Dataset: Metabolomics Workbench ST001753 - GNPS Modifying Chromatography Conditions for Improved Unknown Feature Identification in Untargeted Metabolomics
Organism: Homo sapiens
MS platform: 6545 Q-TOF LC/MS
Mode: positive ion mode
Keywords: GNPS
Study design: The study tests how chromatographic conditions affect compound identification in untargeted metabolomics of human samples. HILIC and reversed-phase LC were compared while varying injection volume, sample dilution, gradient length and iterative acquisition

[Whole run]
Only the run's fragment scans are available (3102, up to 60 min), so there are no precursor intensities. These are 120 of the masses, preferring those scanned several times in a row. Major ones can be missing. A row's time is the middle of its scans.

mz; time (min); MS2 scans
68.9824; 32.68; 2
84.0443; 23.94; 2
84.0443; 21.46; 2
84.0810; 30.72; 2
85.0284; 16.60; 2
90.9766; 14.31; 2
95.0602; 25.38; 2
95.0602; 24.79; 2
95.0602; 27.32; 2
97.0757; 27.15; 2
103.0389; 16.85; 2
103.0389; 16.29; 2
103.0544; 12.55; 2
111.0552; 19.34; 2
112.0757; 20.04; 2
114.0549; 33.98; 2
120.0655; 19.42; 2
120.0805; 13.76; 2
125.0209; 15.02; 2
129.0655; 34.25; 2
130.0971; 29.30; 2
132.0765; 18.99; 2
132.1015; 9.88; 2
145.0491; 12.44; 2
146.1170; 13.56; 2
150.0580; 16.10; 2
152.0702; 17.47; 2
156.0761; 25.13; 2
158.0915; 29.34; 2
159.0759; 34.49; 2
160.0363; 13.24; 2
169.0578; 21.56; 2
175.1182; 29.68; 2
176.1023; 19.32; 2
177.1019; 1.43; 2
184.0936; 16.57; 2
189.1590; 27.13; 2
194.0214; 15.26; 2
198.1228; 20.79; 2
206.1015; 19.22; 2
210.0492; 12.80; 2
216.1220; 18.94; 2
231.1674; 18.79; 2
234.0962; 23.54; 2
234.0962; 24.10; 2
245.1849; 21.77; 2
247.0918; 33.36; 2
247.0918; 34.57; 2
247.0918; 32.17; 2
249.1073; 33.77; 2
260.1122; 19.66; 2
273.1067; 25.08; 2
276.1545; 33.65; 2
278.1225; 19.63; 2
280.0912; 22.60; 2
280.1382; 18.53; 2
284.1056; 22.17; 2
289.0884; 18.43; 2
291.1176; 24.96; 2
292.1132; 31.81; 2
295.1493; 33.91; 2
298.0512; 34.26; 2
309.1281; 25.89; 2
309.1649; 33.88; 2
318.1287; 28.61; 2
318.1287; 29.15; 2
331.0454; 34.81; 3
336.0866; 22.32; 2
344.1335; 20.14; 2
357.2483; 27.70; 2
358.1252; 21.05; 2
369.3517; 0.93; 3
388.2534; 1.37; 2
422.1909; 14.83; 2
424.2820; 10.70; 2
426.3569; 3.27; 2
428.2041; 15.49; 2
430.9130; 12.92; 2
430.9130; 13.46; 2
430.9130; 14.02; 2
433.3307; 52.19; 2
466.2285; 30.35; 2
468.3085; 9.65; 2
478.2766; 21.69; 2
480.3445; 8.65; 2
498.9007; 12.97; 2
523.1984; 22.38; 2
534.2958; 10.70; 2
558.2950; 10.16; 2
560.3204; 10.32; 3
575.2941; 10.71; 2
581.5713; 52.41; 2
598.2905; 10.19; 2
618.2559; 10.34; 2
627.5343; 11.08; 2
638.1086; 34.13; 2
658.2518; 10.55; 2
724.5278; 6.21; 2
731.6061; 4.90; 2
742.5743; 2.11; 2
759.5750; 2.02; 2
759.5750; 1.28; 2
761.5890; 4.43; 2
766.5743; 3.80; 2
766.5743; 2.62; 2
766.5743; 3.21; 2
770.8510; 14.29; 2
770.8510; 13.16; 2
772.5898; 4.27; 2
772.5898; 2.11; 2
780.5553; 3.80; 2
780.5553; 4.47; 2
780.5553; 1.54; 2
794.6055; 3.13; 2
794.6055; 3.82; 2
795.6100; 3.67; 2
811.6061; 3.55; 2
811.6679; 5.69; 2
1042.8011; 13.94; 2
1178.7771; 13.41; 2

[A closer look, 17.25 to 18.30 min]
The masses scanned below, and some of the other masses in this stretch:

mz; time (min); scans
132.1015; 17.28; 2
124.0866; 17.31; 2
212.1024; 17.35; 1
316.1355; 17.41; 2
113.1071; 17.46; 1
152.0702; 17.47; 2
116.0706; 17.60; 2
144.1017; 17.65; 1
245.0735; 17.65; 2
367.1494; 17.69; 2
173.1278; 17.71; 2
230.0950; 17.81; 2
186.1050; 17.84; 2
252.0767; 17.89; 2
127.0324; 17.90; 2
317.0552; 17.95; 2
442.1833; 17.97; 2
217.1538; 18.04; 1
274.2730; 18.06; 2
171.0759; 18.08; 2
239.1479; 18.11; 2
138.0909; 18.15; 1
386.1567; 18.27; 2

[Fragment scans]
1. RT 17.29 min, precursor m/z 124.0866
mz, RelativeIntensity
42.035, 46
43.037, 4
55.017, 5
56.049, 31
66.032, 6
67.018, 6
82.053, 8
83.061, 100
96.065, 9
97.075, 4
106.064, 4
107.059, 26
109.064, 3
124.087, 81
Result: The ion is C6H10N3+. Confidence 1.00.
Assigned peaks: 42.035: C2H4N+ | 56.049: C3H6N+ | 66.032: C4H4N+ | 83.061: C4H7N2+ | 107.059: C6H7N2+ | 124.087: C6H10N3+ (precursor)

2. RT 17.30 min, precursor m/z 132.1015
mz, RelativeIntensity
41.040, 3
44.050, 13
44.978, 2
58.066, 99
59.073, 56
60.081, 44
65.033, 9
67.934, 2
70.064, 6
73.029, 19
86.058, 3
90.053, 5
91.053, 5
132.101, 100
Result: The ion is C6H14NO2+. Confidence 1.00. Likely class: Organonitrogen compounds.
Possible structures for C6H13NO2 [M+H]+ (probability): Beta-alanine betaine, C[N+](C)(C)CCC(=O)[O-] 0.44 | something else 0.56
Assigned peaks: 44.050: C2H6N+ | 58.066: C3H8N+ | 60.081: C3H10N+ | 70.064: C4H8N+ | 73.029: C3H5O2+ | 132.101: C6H14NO2+ (precursor)

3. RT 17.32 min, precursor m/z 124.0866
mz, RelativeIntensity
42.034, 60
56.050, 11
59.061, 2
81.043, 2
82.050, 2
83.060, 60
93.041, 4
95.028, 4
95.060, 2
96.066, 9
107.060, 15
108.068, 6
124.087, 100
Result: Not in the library, but it fragments like 2,3,5-Trimethylpyrazine (Cc1cnc(C)c(C)n1) offset by +0.9952 = +N -CH. Ion C6H10N3+, neutral C6H9N3. The formula is firmer than the structure.
Assigned peaks: 42.034: C2H4N+ | 56.050: C3H6N+ | 83.060: C4H7N2+ | 95.060: C5H7N2+ | 107.060: C6H7N2+ | 124.087: C6H10N3+ (precursor)

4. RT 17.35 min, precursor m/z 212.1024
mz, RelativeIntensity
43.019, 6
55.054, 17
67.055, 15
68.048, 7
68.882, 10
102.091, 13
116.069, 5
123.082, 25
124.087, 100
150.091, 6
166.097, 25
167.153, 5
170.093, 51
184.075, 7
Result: Likely formula C9H13N3O3 ([M+H]+, ion C9H14N3O3+). Confidence 0.95. Likely class: Carboxylic acids and derivatives.
Possible structures for C9H13N3O3 [M+H]+ (probability): N-Acetyl-1-methyl-histidine, CC(=O)NC(Cc1cn(C)cn1)C(=O)O 0.10 | something else 0.90
Assigned peaks: 43.019: C2H3O+ | 55.054: C4H7+ | 67.055: C5H7+ | 68.048: C4H6N+ | 102.091: C5H12NO+ | 116.069: C5H10NO2+ | 123.082: C8H11O+ | 124.087: C6H10N3+ | 166.097: C8H12N3O+ | 170.093: C7H12N3O2+

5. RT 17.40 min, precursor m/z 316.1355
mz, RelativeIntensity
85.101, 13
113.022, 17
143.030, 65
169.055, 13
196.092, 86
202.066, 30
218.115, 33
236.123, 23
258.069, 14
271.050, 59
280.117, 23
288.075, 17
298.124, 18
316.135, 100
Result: Likely formula C12H23NO7 ([M+Na]+, ion C12H23NNaO7+). Confidence 0.93. Likely class: Carboxylic acids and derivatives.
Possible structures for C12H23NO7 [M+Na]+ (probability): CC(C)CC(NC(C=O)C(O)C(O)C(O)CO)C(=O)O 0.25 | CCC(C)C(NC(C=O)C(O)C(O)C(O)CO)C(=O)O (in silico) 0.15 | something else 0.60
Assigned peaks: 85.101: C6H13+ | 113.022: C3H6NaO3+ | 143.030: C4H8NaO4+ | 236.123: C11H19NNaO3+ | 298.124: C12H21NNaO6+ | 316.135: C12H23NNaO7+ (precursor)

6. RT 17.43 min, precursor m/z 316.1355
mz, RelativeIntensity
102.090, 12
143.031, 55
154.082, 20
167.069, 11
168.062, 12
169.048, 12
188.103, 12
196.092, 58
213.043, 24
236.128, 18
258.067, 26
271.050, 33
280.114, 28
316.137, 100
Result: The ion is C12H23NNaO7+. This scan alone may not settle the call.

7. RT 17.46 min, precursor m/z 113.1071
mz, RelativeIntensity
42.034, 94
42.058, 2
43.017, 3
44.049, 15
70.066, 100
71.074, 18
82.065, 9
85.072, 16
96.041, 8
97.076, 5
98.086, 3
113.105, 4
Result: The ion is C6H13N2+. Confidence 1.00.
Assigned peaks: 42.034: C2H4N+ | 44.049: C2H6N+ | 70.066: C4H8N+ | 82.065: C5H8N+ | 97.076: C5H9N2+

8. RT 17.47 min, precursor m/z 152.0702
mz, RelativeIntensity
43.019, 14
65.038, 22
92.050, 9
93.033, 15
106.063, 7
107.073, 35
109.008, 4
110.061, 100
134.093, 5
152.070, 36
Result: [M+H]+ of C8H9NO2; probably Acetaminophen, CC(=O)Nc1ccc(O)cc1 or a near isomer. Confidence 0.72.
Possible structures for C8H9NO2 [M+H]+ (probability): Acetaminophen, CC(=O)Nc1ccc(O)cc1 0.45 | something else 0.55
Assigned peaks: 43.019: C2H3O+ | 65.038: C5H5+ | 92.050: C6H6N+ | 93.033: C6H5O+ | 110.061: C6H8NO+ | 152.070: C8H10NO2+ (precursor)

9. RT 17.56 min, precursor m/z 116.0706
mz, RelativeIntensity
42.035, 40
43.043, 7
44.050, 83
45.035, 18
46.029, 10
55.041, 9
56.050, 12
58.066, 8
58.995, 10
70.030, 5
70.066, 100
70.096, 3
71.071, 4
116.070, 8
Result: The ion is C5H10NO2+. Confidence 1.00.
Assigned peaks: 42.035: C2H4N+ | 44.050: C2H6N+ | 45.035: C2H5O+ | 46.029: CH4NO+ | 56.050: C3H6N+ | 58.066: C3H8N+ | 70.030: C3H4NO+ | 70.066: C4H8N+ | 116.070: C5H10NO2+ (precursor)

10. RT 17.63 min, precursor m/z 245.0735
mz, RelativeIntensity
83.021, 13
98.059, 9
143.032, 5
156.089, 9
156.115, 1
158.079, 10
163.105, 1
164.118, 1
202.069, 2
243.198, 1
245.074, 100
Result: Mass differences fit HNCO to 202.069, C6H10O5 to 83.021. Ranked ion formulas (unconfirmed): C7H14N2NaO6+ 0.15.

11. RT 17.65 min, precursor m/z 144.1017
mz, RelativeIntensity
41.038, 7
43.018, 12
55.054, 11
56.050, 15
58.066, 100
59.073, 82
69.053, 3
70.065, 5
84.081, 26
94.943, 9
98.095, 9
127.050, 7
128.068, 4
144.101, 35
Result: The ion is C7H14NO2+. Confidence 1.00.
Possible structures for C7H14NO2 [M]+ (probability): trimethyl-(2-oxooxolan-3-yl)azanium, C[N+](C)(C)C1CCOC1=O 0.15 | 4-(trimethylammonio)but-2-enoate, C[N+](C)(C)CC=CC(=O)O 0.07 | something else 0.78
Assigned peaks: 41.038: C3H5+ | 43.018: C2H3O+ | 55.054: C4H7+ | 56.050: C3H6N+ | 58.066: C3H8N+ | 70.065: C4H8N+ | 84.081: C5H10N+ | 144.101: C7H14NO2+ (precursor)

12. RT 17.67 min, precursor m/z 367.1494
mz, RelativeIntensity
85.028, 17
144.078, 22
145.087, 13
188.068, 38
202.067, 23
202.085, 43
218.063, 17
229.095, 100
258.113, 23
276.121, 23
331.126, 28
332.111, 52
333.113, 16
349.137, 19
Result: [M+H]+ of C17H22N2O7; probably 1-beta-D-Glucopyranosyl-L-tryptophan, NC(Cc1cn(C2OC(CO)C(O)C(O)C2O)c2ccccc12)C(=O)O or a near isomer. This scan alone may not settle the call. Confidence 0.80.
Assigned peaks: 85.028: C4H5O2+ | 145.087: C7H13O3+ | 202.085: C12H12NO2+ | 258.113: C15H16NO3+ | 331.126: C17H19N2O5+ | 332.111: C17H18NO6+ | 349.137: C17H21N2O6+

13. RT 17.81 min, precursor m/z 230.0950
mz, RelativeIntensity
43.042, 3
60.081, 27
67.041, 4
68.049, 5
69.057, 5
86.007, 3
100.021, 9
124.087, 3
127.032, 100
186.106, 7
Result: Putatively Ergothioneine (C9H15N3O2S, [M+H]+): C[N+](C)(C)C(Cc1c[nH]c(=S)[nH]1)C(=O)[O-] Stereochemistry is not determined. Compound class: Organic acids and derivatives > Carboxylic acids and derivatives.
Assigned peaks: 60.081: C3H10N+ protonated trimethylamine | 68.049: C4H6N+ | 86.007: C3H4NS+ | 100.021: C4H6NS+ | 127.032: C5H7N2S+ | 186.106: C8H16N3S+

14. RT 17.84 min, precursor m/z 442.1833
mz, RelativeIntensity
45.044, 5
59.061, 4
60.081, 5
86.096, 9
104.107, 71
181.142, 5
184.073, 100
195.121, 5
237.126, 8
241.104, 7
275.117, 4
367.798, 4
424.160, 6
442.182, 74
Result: Small ions: 104.107 C5H14NO+, 86.096 C5H12N+. Possible markers: 104.107 (choline).

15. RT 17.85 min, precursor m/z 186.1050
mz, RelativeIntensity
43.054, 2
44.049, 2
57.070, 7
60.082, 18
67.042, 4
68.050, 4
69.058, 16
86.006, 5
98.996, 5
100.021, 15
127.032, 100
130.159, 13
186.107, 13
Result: The ion is C8H16N3S+. Possibly formed in the source. Confidence 1.00.
Assigned peaks: 57.070: C4H9+ | 60.082: C3H10N+ | 68.050: C4H6N+ | 86.006: C3H4NS+ | 100.021: C4H6NS+ | 127.032: C5H7N2S+ | 186.107: C8H16N3S+ (precursor)

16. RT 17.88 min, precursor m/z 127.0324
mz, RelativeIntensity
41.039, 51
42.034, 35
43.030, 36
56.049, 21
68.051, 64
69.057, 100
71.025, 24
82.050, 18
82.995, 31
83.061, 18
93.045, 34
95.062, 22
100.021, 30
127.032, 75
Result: [M+H]+ of C5H6N2S; a weak lead is 4-ethenyl-1,3-dihydroimidazole-2-thione, C=Cc1c[nH]c(=S)[nH]1 or something close to it. Confidence 0.51.
Possible structures for C5H6N2S [M+H]+ (probability): 4-ethenyl-1,3-dihydroimidazole-2-thione, C=Cc1c[nH]c(=S)[nH]1 0.47 | something else 0.53
Assigned peaks: 41.039: C3H5+ | 42.034: C2H4N+ | 56.049: C3H6N+ | 82.995: C4H3S+ | 83.061: C4H7N2+ | 93.045: C5H5N2+ | 95.062: C5H7N2+ | 100.021: C4H6NS+ | 127.032: C5H7N2S+ (precursor)

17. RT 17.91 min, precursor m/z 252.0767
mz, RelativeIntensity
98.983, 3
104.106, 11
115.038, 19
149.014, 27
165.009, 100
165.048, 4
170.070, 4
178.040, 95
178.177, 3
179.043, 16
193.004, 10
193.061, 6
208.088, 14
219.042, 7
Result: Comes out with scan 13, and the two masses fit one molecule, C9H15N3O2S, as [M+H]+ there and [M+Na]+ here. Tentatively Ergothioneine, C[N+](C)(C)C(Cc1cnc([S-])[nH]1)C(=O)O (C9H15N3O2S, [M+Na]+). Confidence 0.50. Likely class: Carboxylic acids and derivatives.
Possible structures for C9H15N3O2S [M+Na]+ (probability): Ergothioneine, C[N+](C)(C)C(Cc1cnc([S-])[nH]1)C(=O)O 0.50 | something else 0.50
Assigned peaks: 104.106: C5H14NO+ | 149.014: C5H6N2NaS+ | 165.009: C5H6N2NaOS+ | 178.040: C6H9N3NaS+ | 193.004: C6H6N2NaO2S+ | 208.088: C8H15N3NaS+

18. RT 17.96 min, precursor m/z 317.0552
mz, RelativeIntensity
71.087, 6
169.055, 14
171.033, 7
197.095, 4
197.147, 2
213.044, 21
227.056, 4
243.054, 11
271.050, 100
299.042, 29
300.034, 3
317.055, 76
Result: Mass differences fit CH2O2 to 271.050, C2H2O3 to 243.054. Ranked ion formulas (unconfirmed): C10H13N4O6S+ 0.51; C9H19O8P2+ 0.47. Top candidate: [M+H]+ of C10H12N4O6S. If C10H13N4O6S+: assigned ions: 299.042 C10H11N4O5S+, 271.050 C9H11N4O4S+, 243.054 C8H11N4O3S+, 169.055 C6H9N4S+.

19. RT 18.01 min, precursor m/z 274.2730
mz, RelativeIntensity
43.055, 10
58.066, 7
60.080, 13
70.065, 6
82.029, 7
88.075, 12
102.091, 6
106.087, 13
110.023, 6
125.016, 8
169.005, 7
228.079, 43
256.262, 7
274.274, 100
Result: The ion is C16H36NO2+. Confidence 0.97.
Assigned peaks: 43.055: C3H7+ | 256.262: C16H34NO+ | 274.274: C16H36NO2+ (precursor)

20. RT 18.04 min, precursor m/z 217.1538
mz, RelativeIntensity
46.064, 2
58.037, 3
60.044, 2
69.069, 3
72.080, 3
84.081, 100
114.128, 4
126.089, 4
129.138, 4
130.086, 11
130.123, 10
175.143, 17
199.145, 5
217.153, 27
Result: [M+H]+ of C10H20N2O3; a weak lead is N2-acetyl,N6,N6-dimethyllysine, CC(=O)NC(CCCCN(C)C)C(=O)O or something close to it. Confidence 0.52. Likely class: Carboxylic acids and derivatives.
Possible structures for C10H20N2O3 [M+H]+ (probability): N2-acetyl,N6,N6-dimethyllysine, CC(=O)NC(CCCCN(C)C)C(=O)O 0.40 | something else 0.60
Assigned peaks: 84.081: C5H10N+ | 114.128: C7H16N+ | 129.138: C7H17N2+ | 130.086: C6H12NO2+ | 130.123: C7H16NO+ | 175.143: C8H19N2O2+ | 199.145: C10H19N2O2+ | 217.153: C10H21N2O3+ (precursor)

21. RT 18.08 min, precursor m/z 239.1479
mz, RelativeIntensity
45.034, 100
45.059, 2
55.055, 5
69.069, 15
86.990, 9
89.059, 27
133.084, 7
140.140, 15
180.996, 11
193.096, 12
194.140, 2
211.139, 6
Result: Tentatively pentaethylene glycol, OCCOCCOCCOCCOCCO (C10H22O6, [M+H]+). Confidence 0.61. Likely class: Organooxygen compounds. This scan alone may not settle the call.
Possible structures for C10H22O6 [M+H]+ (probability): pentaethylene glycol, OCCOCCOCCOCCOCCO 0.61 | something else 0.39
Assigned peaks: 45.034: C2H5O+ | 55.055: C4H7+ | 69.069: C5H9+ | 89.059: C4H9O2+

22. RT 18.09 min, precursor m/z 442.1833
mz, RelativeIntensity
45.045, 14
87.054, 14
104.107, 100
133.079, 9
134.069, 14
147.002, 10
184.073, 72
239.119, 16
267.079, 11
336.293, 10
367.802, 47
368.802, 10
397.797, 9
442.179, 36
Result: Small ions: 104.107 C5H14NO+, 87.054 C3H7N2O+. Possible markers: 104.107 (choline).

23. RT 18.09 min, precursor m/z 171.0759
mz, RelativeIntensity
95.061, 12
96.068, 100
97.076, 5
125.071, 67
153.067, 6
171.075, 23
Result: Tentatively 1-methyl-5-imidazolelactic acid, Cn1cncc1CC(O)C(=O)O (C7H10N2O3, [M+H]+). Confidence 0.55. Likely class: Azoles.
Possible structures for C7H10N2O3 [M+H]+ (probability): 1-methyl-5-imidazolelactic acid, Cn1cncc1CC(O)C(=O)O 0.55 | 2-hydroxy-3-(1-methylimidazol-4-yl)propanoic acid, Cn1cnc(CC(O)C(=O)O)c1 0.07 | something else 0.38
Assigned peaks: 95.061: C5H7N2+ | 97.076: C5H9N2+ | 125.071: C6H9N2O+ | 153.067: C7H9N2O2+ | 171.075: C7H11N2O3+ (precursor)

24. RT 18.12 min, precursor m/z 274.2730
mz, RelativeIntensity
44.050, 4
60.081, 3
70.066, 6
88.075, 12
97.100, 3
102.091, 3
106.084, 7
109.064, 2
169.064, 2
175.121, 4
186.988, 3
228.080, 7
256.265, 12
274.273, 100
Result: The ion is C16H36NO2+. Confidence 0.97.
Assigned peaks: 44.050: C2H6N+ | 60.081: C3H10N+ | 70.066: C4H8N+ | 88.075: C4H10NO+ | 97.100: C7H13+ | 102.091: C5H12NO+ | 256.265: C16H34NO+ | 274.273: C16H36NO2+ (precursor)

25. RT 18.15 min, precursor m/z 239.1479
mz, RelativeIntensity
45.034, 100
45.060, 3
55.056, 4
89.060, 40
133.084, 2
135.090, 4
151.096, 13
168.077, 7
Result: Tentatively pentaethylene glycol, OCCOCCOCCOCCOCCO (C10H22O6, [M+H]+). Confidence 0.65. Likely class: Organooxygen compounds.
Possible structures for C10H22O6 [M+H]+ (probability): pentaethylene glycol, OCCOCCOCCOCCOCCO 0.65 | something else 0.35
Assigned peaks: 45.034: C2H5O+ | 89.060: C4H9O2+ | 151.096: C6H15O4+

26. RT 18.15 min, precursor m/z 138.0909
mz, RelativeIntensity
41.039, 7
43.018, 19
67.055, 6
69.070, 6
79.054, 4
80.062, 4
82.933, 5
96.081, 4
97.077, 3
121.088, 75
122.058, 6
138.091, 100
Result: The ion is C8H12NO+. Confidence 0.99.
Possible structures (probability): 2,4,6-Trimethylpyridine 1-oxide, Cc1cc(C)[n+]([O-])c(C)c1 as [M+H]+ 0.17 | 1-hydroxy-3,4,5-trimethylpyridin-1-ium, Cc1c[n+](O)cc(C)c1C as [M]+ 0.09 | 1-hydroxy-2,3,4-trimethylpyridin-1-ium, Cc1cc[n+](O)c(C)c1C as [M]+ 0.09 | 1-hydroxy-2,3,6-trimethylpyridin-1-ium, Cc1ccc(C)[n+](O)c1C as [M]+ 0.08 | 2,4,5-trimethyl-1-oxidopyridin-1-ium, Cc1cc(C)[n+]([O-])cc1C as [M+H]+ 0.04 | something else 0.53
Assigned peaks: 41.039: C3H5+ | 43.018: C2H3O+ | 67.055: C5H7+ | 69.070: C5H9+ | 79.054: C6H7+ | 96.081: C6H10N+ | 138.091: C8H12NO+ (precursor)

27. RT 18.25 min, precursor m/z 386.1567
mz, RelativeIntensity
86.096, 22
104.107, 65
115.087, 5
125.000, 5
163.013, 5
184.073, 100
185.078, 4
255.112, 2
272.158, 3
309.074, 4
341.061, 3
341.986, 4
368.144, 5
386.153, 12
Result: A weak lead: LPC 6:1;O2, C14H28NO9P, [M+H]+. Confidence 0.58.
Assigned peaks: 86.096: C5H12N+ | 104.107: C5H14NO+ | 125.000: C2H6O4P+ | 184.073: C5H15NO4P+ | 368.144: C14H27NO8P+ | 386.153: C14H29NO9P+ (precursor)

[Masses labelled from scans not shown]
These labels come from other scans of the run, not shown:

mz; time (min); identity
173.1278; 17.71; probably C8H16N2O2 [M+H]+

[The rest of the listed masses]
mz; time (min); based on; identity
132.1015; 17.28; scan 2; C6H14NO2+
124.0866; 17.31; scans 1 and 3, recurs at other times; C6H10N3+ (perhaps background, or a peak's tail)
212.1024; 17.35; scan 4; probably C9H13N3O3 [M+H]+
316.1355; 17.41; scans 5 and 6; probably C12H23NO7 [M+Na]+
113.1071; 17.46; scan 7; C6H13N2+
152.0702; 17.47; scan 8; likely Acetaminophen or an isomer, C8H9NO2 [M+H]+
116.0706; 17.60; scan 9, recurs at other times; C5H10NO2+ (perhaps background, or a peak's tail)
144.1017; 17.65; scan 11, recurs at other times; C7H14NO2+ (perhaps background, or a peak's tail)
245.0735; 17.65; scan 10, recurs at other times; unknown (perhaps background, or a peak's tail)
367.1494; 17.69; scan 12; likely 1-beta-D-Glucopyranosyl-L-tryptophan or an isomer, C17H22N2O7 [M+H]+
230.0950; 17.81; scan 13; putatively Ergothioneine, C9H15N3O2S [M+H]+
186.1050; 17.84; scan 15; C8H16N3S+
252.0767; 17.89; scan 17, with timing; probably [M+Na]+ of the molecule that gives 230.0950 (putatively Ergothioneine)
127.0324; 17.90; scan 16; tentatively 4-ethenyl-1,3-dihydroimidazole-2-thione or an isomer, C5H6N2S [M+H]+
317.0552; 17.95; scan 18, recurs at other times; unknown (perhaps background, or a peak's tail)
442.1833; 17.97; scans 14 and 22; unknown
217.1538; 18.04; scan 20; tentatively N2-acetyl,N6,N6-dimethyllysine or an isomer, C10H20N2O3 [M+H]+
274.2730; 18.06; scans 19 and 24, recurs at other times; C16H36NO2+ (perhaps background, or a peak's tail)
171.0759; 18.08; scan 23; tentatively 1-methyl-5-imidazolelactic acid, C7H10N2O3 [M+H]+
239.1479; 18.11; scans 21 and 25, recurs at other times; tentatively pentaethylene glycol, C10H22O6 [M+H]+, usually a lab contaminant (perhaps background, or a peak's tail)
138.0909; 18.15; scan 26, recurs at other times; C8H12NO+ (perhaps background, or a peak's tail)
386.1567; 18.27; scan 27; tentatively LPC 6:1;O2, C14H28NO9P [M+H]+

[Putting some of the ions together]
- At 17.81 min, 2 masses probably come from one molecule, putatively Ergothioneine (C9H15N3O2S): 230.0950 [M+H]+ and 252.0767 [M+Na]+.